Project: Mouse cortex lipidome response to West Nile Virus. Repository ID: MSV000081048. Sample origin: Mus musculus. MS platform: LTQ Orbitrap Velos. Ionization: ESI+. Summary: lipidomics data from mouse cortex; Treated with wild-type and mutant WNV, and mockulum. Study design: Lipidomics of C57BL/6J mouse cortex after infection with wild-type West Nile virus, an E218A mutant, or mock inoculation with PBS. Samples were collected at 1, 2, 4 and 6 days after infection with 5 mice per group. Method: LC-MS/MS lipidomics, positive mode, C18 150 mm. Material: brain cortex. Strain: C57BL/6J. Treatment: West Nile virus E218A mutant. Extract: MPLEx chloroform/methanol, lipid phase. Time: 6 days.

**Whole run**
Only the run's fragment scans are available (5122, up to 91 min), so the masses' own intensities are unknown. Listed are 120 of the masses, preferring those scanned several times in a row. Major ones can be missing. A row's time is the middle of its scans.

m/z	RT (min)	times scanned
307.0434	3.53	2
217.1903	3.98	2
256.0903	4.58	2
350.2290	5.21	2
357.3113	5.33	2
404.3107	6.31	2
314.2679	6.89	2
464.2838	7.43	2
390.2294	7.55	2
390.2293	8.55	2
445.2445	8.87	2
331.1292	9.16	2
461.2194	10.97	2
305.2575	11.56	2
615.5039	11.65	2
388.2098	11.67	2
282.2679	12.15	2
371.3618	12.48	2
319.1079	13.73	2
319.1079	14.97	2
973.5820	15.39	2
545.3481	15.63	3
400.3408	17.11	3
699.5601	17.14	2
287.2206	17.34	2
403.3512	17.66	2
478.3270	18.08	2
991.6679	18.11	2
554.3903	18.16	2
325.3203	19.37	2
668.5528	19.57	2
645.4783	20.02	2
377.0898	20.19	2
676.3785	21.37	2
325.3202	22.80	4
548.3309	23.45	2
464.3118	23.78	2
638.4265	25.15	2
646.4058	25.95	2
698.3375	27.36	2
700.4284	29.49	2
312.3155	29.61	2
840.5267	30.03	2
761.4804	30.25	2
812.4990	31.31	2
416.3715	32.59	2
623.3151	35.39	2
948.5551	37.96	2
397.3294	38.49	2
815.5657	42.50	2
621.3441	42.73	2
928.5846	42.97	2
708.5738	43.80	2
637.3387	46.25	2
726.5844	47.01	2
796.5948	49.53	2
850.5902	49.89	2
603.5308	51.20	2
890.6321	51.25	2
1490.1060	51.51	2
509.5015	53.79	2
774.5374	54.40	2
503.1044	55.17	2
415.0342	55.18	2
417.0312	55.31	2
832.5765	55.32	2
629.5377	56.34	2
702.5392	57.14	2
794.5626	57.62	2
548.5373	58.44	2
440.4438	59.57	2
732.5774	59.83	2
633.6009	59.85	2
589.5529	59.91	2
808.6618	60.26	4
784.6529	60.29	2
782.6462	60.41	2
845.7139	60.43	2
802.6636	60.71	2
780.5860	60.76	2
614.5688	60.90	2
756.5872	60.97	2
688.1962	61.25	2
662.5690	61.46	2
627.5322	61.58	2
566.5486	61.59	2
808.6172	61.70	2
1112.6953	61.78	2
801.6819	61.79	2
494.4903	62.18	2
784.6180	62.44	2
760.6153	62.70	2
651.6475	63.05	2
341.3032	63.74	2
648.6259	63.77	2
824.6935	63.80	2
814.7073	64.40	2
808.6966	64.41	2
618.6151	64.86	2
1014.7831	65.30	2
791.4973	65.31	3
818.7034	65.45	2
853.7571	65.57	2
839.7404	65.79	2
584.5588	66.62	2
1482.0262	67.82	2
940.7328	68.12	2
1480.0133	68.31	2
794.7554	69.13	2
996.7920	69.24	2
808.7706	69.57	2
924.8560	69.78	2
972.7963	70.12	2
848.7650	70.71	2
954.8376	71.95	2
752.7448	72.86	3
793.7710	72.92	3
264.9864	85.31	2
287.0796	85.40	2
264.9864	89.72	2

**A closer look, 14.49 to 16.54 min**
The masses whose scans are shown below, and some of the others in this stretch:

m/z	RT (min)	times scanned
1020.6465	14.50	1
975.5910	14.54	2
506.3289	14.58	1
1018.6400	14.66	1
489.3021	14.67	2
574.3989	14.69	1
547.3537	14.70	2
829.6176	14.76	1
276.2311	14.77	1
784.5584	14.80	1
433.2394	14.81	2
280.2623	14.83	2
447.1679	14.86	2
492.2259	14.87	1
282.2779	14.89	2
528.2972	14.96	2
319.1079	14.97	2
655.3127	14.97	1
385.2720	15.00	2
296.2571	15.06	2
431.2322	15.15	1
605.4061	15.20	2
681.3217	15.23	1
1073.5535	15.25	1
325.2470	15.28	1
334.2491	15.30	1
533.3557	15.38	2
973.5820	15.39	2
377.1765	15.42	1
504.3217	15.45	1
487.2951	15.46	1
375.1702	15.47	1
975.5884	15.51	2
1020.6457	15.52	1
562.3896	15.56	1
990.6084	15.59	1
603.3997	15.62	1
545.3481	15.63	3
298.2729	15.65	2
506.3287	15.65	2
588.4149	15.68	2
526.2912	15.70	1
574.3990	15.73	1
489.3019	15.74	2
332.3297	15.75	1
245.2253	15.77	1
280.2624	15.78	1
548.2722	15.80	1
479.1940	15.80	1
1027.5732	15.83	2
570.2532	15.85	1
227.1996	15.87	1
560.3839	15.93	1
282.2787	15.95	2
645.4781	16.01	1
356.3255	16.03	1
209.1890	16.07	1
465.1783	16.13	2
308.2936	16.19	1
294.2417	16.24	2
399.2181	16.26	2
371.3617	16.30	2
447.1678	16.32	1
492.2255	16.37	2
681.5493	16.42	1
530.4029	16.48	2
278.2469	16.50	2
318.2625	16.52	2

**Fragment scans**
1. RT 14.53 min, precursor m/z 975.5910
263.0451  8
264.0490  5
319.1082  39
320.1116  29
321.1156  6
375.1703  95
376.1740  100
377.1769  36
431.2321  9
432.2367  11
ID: Tentative composition C58H87O8P2+. The selected precursor is its M+2 isotope peak. Estimated probability 0.72.

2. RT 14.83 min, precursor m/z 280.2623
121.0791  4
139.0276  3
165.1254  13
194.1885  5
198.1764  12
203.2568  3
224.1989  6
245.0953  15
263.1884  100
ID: Tentative composition C18H34NO+. Much of the strong signal is not assigned to this ion.

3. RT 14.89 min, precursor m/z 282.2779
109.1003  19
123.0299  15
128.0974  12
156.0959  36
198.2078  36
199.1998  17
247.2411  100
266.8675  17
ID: The ion is C18H36NO+.

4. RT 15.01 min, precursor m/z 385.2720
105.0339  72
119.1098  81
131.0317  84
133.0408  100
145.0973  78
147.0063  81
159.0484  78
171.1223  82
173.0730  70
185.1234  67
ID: By mass alone: 145.0973 C6H13N2O2+.

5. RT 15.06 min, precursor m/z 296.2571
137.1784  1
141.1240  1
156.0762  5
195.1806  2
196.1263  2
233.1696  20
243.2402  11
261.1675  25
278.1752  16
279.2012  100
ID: The ion is C18H34NO2+. A better scan would help confirm this. Much of the strong signal is not assigned to this ion.

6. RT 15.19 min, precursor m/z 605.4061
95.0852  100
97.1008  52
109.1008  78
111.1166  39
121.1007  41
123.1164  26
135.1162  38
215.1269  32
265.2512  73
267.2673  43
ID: Candidate ion formulas, none certain: C32H61O8S+, score 0.75. If right, neutral C32H60O8S, [M+H]+. If C32H61O8S+: assigned product ions: 267.2673 C18H35O+, 265.2512 C18H33O+, 215.1269 C11H19O4+, 135.1162 C10H15+, 123.1164 C9H15+, 121.1007 C9H13+, 111.1166 C8H15+, 109.1008 C8H13+, 97.1008 C7H13+, 95.0852 C7H11+.

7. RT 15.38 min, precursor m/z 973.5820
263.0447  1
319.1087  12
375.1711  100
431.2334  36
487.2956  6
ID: Tentative composition C58H87O8P2+. Estimated probability 0.83.
Fragment ions: 431.2334: C25H36O4P+; 375.1711: C21H28O4P+; 319.1087: C17H20O4P+

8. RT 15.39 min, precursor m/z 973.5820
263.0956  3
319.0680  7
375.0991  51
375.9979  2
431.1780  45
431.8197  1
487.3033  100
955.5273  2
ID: Tentative composition C58H87O8P2+. A better scan would help confirm this.

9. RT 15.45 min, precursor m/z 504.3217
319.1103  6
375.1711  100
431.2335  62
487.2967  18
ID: Tentative composition C29H47NO4P+. Estimated probability 0.59.
Fragment ions: 487.2967: C29H44O4P+ (NH3 lost); 431.2335: C25H36O4P+ (C4H11N lost); 375.1711: C21H28O4P+
Structure candidates for C29H43O4P [M+NH4]+, most likely first: CC(C)(C)c1cc2c(c(C(C)(C)C)c1)OP(=O)(O)Oc1c(cc(C(C)(C)C)cc1C(C)(C)C)C2, p=47%; something else, p=53%

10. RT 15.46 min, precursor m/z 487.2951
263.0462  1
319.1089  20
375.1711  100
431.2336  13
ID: Tentatively CC(C)(C)c1cc2c(c(C(C)(C)C)c1)OP(=O)(O)Oc1c(cc(C(C)(C)C)cc1C(C)(C)C)C2 (C29H43O4P, [M+H]+). Estimated probability 0.54. Class: Organic phosphoric acids and derivatives.
Fragment ions: 431.2336: C25H36O4P+ (C4H8 lost); 375.1711: C21H28O4P+; 319.1089: C17H20O4P+
Structure candidates for C29H43O4P [M+H]+, most likely first: CC(C)(C)c1cc2c(c(C(C)(C)C)c1)OP(=O)(O)Oc1c(cc(C(C)(C)C)cc1C(C)(C)C)C2, p=54%; CC(C)(C)c1ccc2c(C(C)(C)C)c1Cc1c(C(C)(C)C)ccc(c1C(C)(C)C)OP(=O)(O)O2, p=4%; COP1(=O)Oc2c(cc(C(C)(C)C)cc2C(C)(C)C)-c2cc(C(C)(C)C)cc(C(C)(C)C)c2O1, p=4%; CC(C)(C)c1cc2c(c(C(C)(C)C)c1)Cc1c(cc(C(C)(C)C)cc1C(C)(C)C)OP(=O)(O)O2, p=4%; something else, p=34%

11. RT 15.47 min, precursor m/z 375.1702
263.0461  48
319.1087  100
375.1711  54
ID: Tentative composition C21H28O4P+. May be an in-source fragment. Estimated probability 0.63.
Fragment ions: 375.1711: C21H28O4P+ precursor; 319.1087: C17H20O4P+ (C4H8 lost); 263.0461: C13H12O4P+

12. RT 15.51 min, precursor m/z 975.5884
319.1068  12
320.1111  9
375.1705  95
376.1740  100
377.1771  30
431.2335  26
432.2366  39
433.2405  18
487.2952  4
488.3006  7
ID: Tentative composition C58H87O8P2+. The selected precursor is its M+2 isotope peak.

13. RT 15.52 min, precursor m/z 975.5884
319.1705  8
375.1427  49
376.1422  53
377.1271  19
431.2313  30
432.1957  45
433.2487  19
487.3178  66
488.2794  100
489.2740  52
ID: Tentative composition C58H87O8P2+. The selected precursor is its M+2 isotope peak. Estimated probability 0.64.

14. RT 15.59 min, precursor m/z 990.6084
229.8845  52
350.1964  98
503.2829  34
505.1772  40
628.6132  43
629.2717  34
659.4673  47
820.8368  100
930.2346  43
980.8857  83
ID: Tentative composition C58H90NO8P2+. This ion alone may not settle the call.

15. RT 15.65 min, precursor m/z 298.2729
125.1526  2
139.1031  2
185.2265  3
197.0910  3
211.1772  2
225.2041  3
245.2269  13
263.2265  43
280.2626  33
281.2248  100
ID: The ion is C18H36NO2+. A better scan would help confirm this. Much of the strong signal is not assigned to this ion.

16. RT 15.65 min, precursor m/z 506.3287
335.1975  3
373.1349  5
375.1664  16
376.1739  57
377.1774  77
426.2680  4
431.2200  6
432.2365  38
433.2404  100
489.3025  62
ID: Losses from the precursor: NH3 to 489.3025.

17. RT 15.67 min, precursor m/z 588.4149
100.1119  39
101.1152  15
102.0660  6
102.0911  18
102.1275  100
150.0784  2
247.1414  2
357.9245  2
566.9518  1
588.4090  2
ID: By mass alone: 102.1275 C6H16N+, 102.0911 C5H12NO+, 102.0660 C3H8N3O+, 100.1119 C6H14N+.

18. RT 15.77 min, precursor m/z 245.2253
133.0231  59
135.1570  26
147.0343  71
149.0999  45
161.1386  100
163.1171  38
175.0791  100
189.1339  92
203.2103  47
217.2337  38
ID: The ion is C18H29+. A better scan would help confirm this. Much of the strong signal is not assigned to this ion.

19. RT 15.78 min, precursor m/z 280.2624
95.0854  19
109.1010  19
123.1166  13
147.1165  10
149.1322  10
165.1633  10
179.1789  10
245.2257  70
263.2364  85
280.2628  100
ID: Probably FA 18:2 amide, C18H33NO, as [M+H]+. Estimated probability 0.72.
Fragment ions: 280.2628: C18H34NO+ precursor; 263.2364: C18H31O+ (NH3 lost); 245.2257: C18H29+ (H2O + NH3 lost); 179.1789: C13H23+; 165.1633: C12H21+; 149.1322: C11H17+; 147.1165: C11H15+; 123.1166: C9H15+; 109.1010: C8H13+; 95.0854: C7H11+

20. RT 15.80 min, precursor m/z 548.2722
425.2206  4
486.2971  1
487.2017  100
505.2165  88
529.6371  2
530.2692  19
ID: The ion is C27H44NNaO7P+. A better scan would help confirm this.

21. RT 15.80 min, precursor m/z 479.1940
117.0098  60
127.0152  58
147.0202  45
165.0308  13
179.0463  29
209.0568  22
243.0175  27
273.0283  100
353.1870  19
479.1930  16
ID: Ion C21H37O8P2+, likely [M+H]+ of C21H36O8P2; structure open. Estimated probability 0.81.
Fragment ions: 479.1930: C21H37O8P2+ precursor; 353.1870: C19H30O4P+; 273.0283: C7H15O7P2+; 243.0175: C6H13O6P2+; 209.0568: C7H14O5P+; 179.0463: C6H12O4P+; 165.0308: C5H10O4P+; 147.0202: C5H8O3P+; 127.0152: C2H8O4P+
Structure candidates for C21H36O8P2 [M+H]+, most likely first: COP(=O)(OC)OCC1(CO)COP(Oc2ccc(C(C)(C)C)cc2C(C)(C)C)OC1 (in silico), p=13%; something else, p=87%

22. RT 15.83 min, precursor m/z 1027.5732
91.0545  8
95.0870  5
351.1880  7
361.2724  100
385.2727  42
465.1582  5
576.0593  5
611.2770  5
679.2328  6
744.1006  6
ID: By mass alone: 91.0545 C7H7+.

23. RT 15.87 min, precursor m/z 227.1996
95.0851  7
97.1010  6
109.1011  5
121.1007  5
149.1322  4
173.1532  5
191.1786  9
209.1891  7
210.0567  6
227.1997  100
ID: The ion is C14H27O2+. Estimated probability 1.00.
Fragment ions: 227.1997: C14H27O2+ precursor; 209.1891: C14H25O+ (H2O lost); 191.1786: C14H23+ (2 H2O lost); 173.1532: C10H21O2+ (C4H6 lost); 149.1322: C11H17+; 121.1007: C9H13+; 109.1011: C8H13+; 97.1010: C7H13+; 95.0851: C7H11+
Structure candidates, most likely first: hydroxytetradecanoate, CCCCCCCCCCCC(O)CC(=O)O as [M+H-H2O]+, p=25%; delta-Tetradecalactone, CCCCCCCCCC1CCCC(=O)O1 as [M+H]+, p=14%; gamma-Tetradecalactone, CCCCCCCCCCC1CCC(=O)O1 as [M+H]+, p=7%; something else, p=54%

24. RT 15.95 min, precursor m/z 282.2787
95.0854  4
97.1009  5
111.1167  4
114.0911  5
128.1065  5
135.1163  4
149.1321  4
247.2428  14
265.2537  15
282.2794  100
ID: The ion is C18H36NO+. Estimated probability 0.96.
Fragment ions: 282.2794: C18H36NO+ precursor; 149.1321: C11H17+; 135.1163: C10H15+; 128.1065: C7H14NO+; 114.0911: C6H12NO+; 111.1167: C8H15+; 97.1009: C7H13+; 95.0854: C7H11+

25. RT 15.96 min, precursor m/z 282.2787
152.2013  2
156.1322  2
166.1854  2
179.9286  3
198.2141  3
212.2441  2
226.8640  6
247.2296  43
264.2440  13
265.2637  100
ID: The ion is C18H36NO+. A better scan would help confirm this. Much of the strong signal is not assigned to this ion.

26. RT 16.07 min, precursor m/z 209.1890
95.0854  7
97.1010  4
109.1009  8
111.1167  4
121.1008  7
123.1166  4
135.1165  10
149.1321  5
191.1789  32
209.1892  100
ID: Ion C14H25O+, likely [M+H]+ of C14H24O; structure open. Estimated probability 0.79.
Fragment ions: 209.1892: C14H25O+ precursor; 191.1789: C14H23+ (H2O lost); 149.1321: C11H17+ (C3H8O lost); 135.1165: C10H15+ (C4H10O lost); 123.1166: C9H15+ (C5H10O lost); 121.1008: C9H13+ (C5H12O lost); 111.1167: C8H15+ (C6H10O lost); 109.1009: C8H13+; 97.1010: C7H13+; 95.0854: C7H11+

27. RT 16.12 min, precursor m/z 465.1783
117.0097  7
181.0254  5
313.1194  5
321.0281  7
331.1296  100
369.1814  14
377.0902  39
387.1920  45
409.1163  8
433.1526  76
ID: Candidate ion formulas, none certain: C20H35O8P2+, score 0.63. If right, neutral C20H34O8P2, [M+H]+. If C20H35O8P2+: peaks explained: 433.1526 C19H31O7P2+, 409.1163 C16H27O8P2+, 377.0902 C15H23O7P2+, 369.1814 C19H30O5P+, 321.0281 C11H15O7P2+, 313.1194 C15H22O5P+, 181.0254 C5H10O5P+. Losses from the precursor: CH4O to 433.1526.

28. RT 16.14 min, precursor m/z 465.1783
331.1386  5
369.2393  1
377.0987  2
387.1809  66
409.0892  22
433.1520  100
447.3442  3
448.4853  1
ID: Candidate ion formulas, none certain: C29H25N2O4+, score 0.28; C21H29N4O6S+, score 0.18. Losses from the precursor: CH4O to 433.1520.

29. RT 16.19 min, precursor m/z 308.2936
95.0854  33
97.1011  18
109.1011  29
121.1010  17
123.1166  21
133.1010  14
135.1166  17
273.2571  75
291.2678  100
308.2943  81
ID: Probably FA 20:2 amide, C20H37NO, as [M+H]+. Estimated probability 0.88.
Fragment ions: 308.2943: C20H38NO+ precursor; 291.2678: C20H35O+ (NH3 lost); 273.2571: C20H33+ (H2O + NH3 lost); 135.1166: C10H15+; 133.1010: C10H13+; 123.1166: C9H15+; 121.1010: C9H13+; 109.1011: C8H13+; 97.1011: C7H13+; 95.0854: C7H11+

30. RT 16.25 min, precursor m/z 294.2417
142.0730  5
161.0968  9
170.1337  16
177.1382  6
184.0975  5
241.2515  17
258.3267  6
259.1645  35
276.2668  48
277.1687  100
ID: The ion is C18H32NO2+. A better scan would help confirm this. Much of the strong signal is not assigned to this ion.

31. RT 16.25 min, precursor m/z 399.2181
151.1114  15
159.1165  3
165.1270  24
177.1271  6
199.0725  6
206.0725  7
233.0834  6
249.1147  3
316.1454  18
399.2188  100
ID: By mass alone: 165.1270 C11H17O+, 159.1165 C12H15+, 151.1114 C10H15O+.

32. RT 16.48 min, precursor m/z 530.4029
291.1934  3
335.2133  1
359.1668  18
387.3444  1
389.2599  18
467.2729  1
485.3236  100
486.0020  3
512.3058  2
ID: Tentative composition C29H56NO7+. A better scan would help confirm this. Much of the strong signal is not assigned to this ion.

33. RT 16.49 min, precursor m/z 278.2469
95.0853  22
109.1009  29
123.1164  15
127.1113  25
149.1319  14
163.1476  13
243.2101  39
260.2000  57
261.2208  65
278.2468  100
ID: Tentatively the lipid FA 18:3 amide (C18H31NO, [M+H]+). Estimated probability 0.65.
Fragment ions: 278.2468: C18H32NO+ precursor; 261.2208: C18H29O+ (NH3 lost); 243.2101: C18H27+ (H2O + NH3 lost); 163.1476: C12H19+; 149.1319: C11H17+; 127.1113: C8H15O+; 123.1164: C9H15+; 109.1009: C8H13+; 95.0853: C7H11+

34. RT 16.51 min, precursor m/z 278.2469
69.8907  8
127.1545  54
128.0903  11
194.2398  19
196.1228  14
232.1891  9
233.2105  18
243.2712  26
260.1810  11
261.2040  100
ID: The ion is C18H32NO+. A better scan would help confirm this. Much of the strong signal is not assigned to this ion.

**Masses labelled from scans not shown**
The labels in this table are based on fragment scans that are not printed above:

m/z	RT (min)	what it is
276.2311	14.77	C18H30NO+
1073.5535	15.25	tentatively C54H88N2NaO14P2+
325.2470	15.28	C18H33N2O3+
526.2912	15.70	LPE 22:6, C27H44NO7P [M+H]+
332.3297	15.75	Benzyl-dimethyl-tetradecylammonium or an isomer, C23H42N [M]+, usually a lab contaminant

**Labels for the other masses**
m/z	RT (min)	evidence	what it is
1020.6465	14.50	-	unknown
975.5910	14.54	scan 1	perhaps an isotope peak of C58H87O8P2+
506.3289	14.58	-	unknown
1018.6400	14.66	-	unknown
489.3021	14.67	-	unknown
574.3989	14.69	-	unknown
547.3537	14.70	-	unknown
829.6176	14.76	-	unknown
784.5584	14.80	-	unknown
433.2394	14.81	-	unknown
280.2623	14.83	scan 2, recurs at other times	tentatively C18H34NO+ (the spectrum may be mixed) (perhaps background, or a peak's tail)
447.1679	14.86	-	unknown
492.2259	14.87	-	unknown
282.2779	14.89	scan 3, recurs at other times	probably C18H36NO+ (perhaps background, or a peak's tail)
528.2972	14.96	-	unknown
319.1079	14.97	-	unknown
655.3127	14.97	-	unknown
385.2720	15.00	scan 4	unknown
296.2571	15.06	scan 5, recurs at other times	probably C18H34NO2+ (the spectrum may be mixed) (perhaps background, or a peak's tail)
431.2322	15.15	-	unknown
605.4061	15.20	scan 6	unknown
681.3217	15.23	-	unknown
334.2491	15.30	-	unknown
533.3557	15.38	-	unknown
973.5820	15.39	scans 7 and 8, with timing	probably [2M+H]+ of the molecule that gives 487.2951 (C29H43O4P), usually a lab contaminant
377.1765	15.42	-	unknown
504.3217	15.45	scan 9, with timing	probably [M+NH4]+ of the molecule that gives 487.2951 (C29H43O4P), usually a lab contaminant
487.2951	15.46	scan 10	tentatively CC(C)(C)c1cc2c(c(C(C)(C)C)c1)OP(=O)(O)Oc1c(cc(C(C)(C)C)cc1C(C)(C)C)C2, C29H43O4P [M+H]+, usually a lab contaminant
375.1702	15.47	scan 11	tentatively C21H28O4P+
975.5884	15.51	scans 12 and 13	perhaps an isotope peak of C58H87O8P2+
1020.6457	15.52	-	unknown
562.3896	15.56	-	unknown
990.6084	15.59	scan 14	tentatively C58H90NO8P2+
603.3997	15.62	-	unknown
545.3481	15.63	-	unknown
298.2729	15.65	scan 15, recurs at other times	probably C18H36NO2+ (the spectrum may be mixed) (perhaps background, or a peak's tail)
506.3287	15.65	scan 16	unknown
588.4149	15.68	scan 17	unknown
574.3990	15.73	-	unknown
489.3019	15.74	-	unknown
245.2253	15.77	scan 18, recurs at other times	probably C18H29+ (the spectrum may be mixed) (perhaps background, or a peak's tail)
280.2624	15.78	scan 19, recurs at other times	likely FA 18:2 amide, C18H33NO [M+H]+ (perhaps background, or a peak's tail)
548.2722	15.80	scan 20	probably C27H44NNaO7P+
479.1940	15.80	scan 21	probably C21H36O8P2 [M+H]+
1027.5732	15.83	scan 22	unknown
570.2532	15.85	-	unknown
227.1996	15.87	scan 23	C14H27O2+
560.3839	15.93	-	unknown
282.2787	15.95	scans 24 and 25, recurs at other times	C18H36NO+ (perhaps background, or a peak's tail)
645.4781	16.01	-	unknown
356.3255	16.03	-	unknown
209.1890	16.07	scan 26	probably C14H24O [M+H]+
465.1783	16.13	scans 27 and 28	unknown
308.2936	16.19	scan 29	likely FA 20:2 amide, C20H37NO [M+H]+
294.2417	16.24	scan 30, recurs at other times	probably C18H32NO2+ (the spectrum may be mixed) (perhaps background, or a peak's tail)
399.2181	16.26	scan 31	unknown
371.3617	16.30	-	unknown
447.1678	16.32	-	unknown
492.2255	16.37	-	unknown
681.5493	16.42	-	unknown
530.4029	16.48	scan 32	tentatively C29H56NO7+ (the spectrum may be mixed)
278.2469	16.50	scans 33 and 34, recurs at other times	tentatively FA 18:3 amide, C18H31NO [M+H]+ (perhaps background, or a peak's tail)
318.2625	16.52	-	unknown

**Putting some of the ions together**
- At 15.46 min, 3 masses probably come from one molecule, tentatively CC(C)(C)c1cc2c(c(C(C)(C)C)c1)OP(=O)(O)Oc1c(cc(C(C)(C)C)cc1C(C)(C)C)C2 (C29H43O4P), usually a lab contaminant: 487.2951 [M+H]+, 504.3217 [M+NH4]+ and 973.5820 [2M+H]+.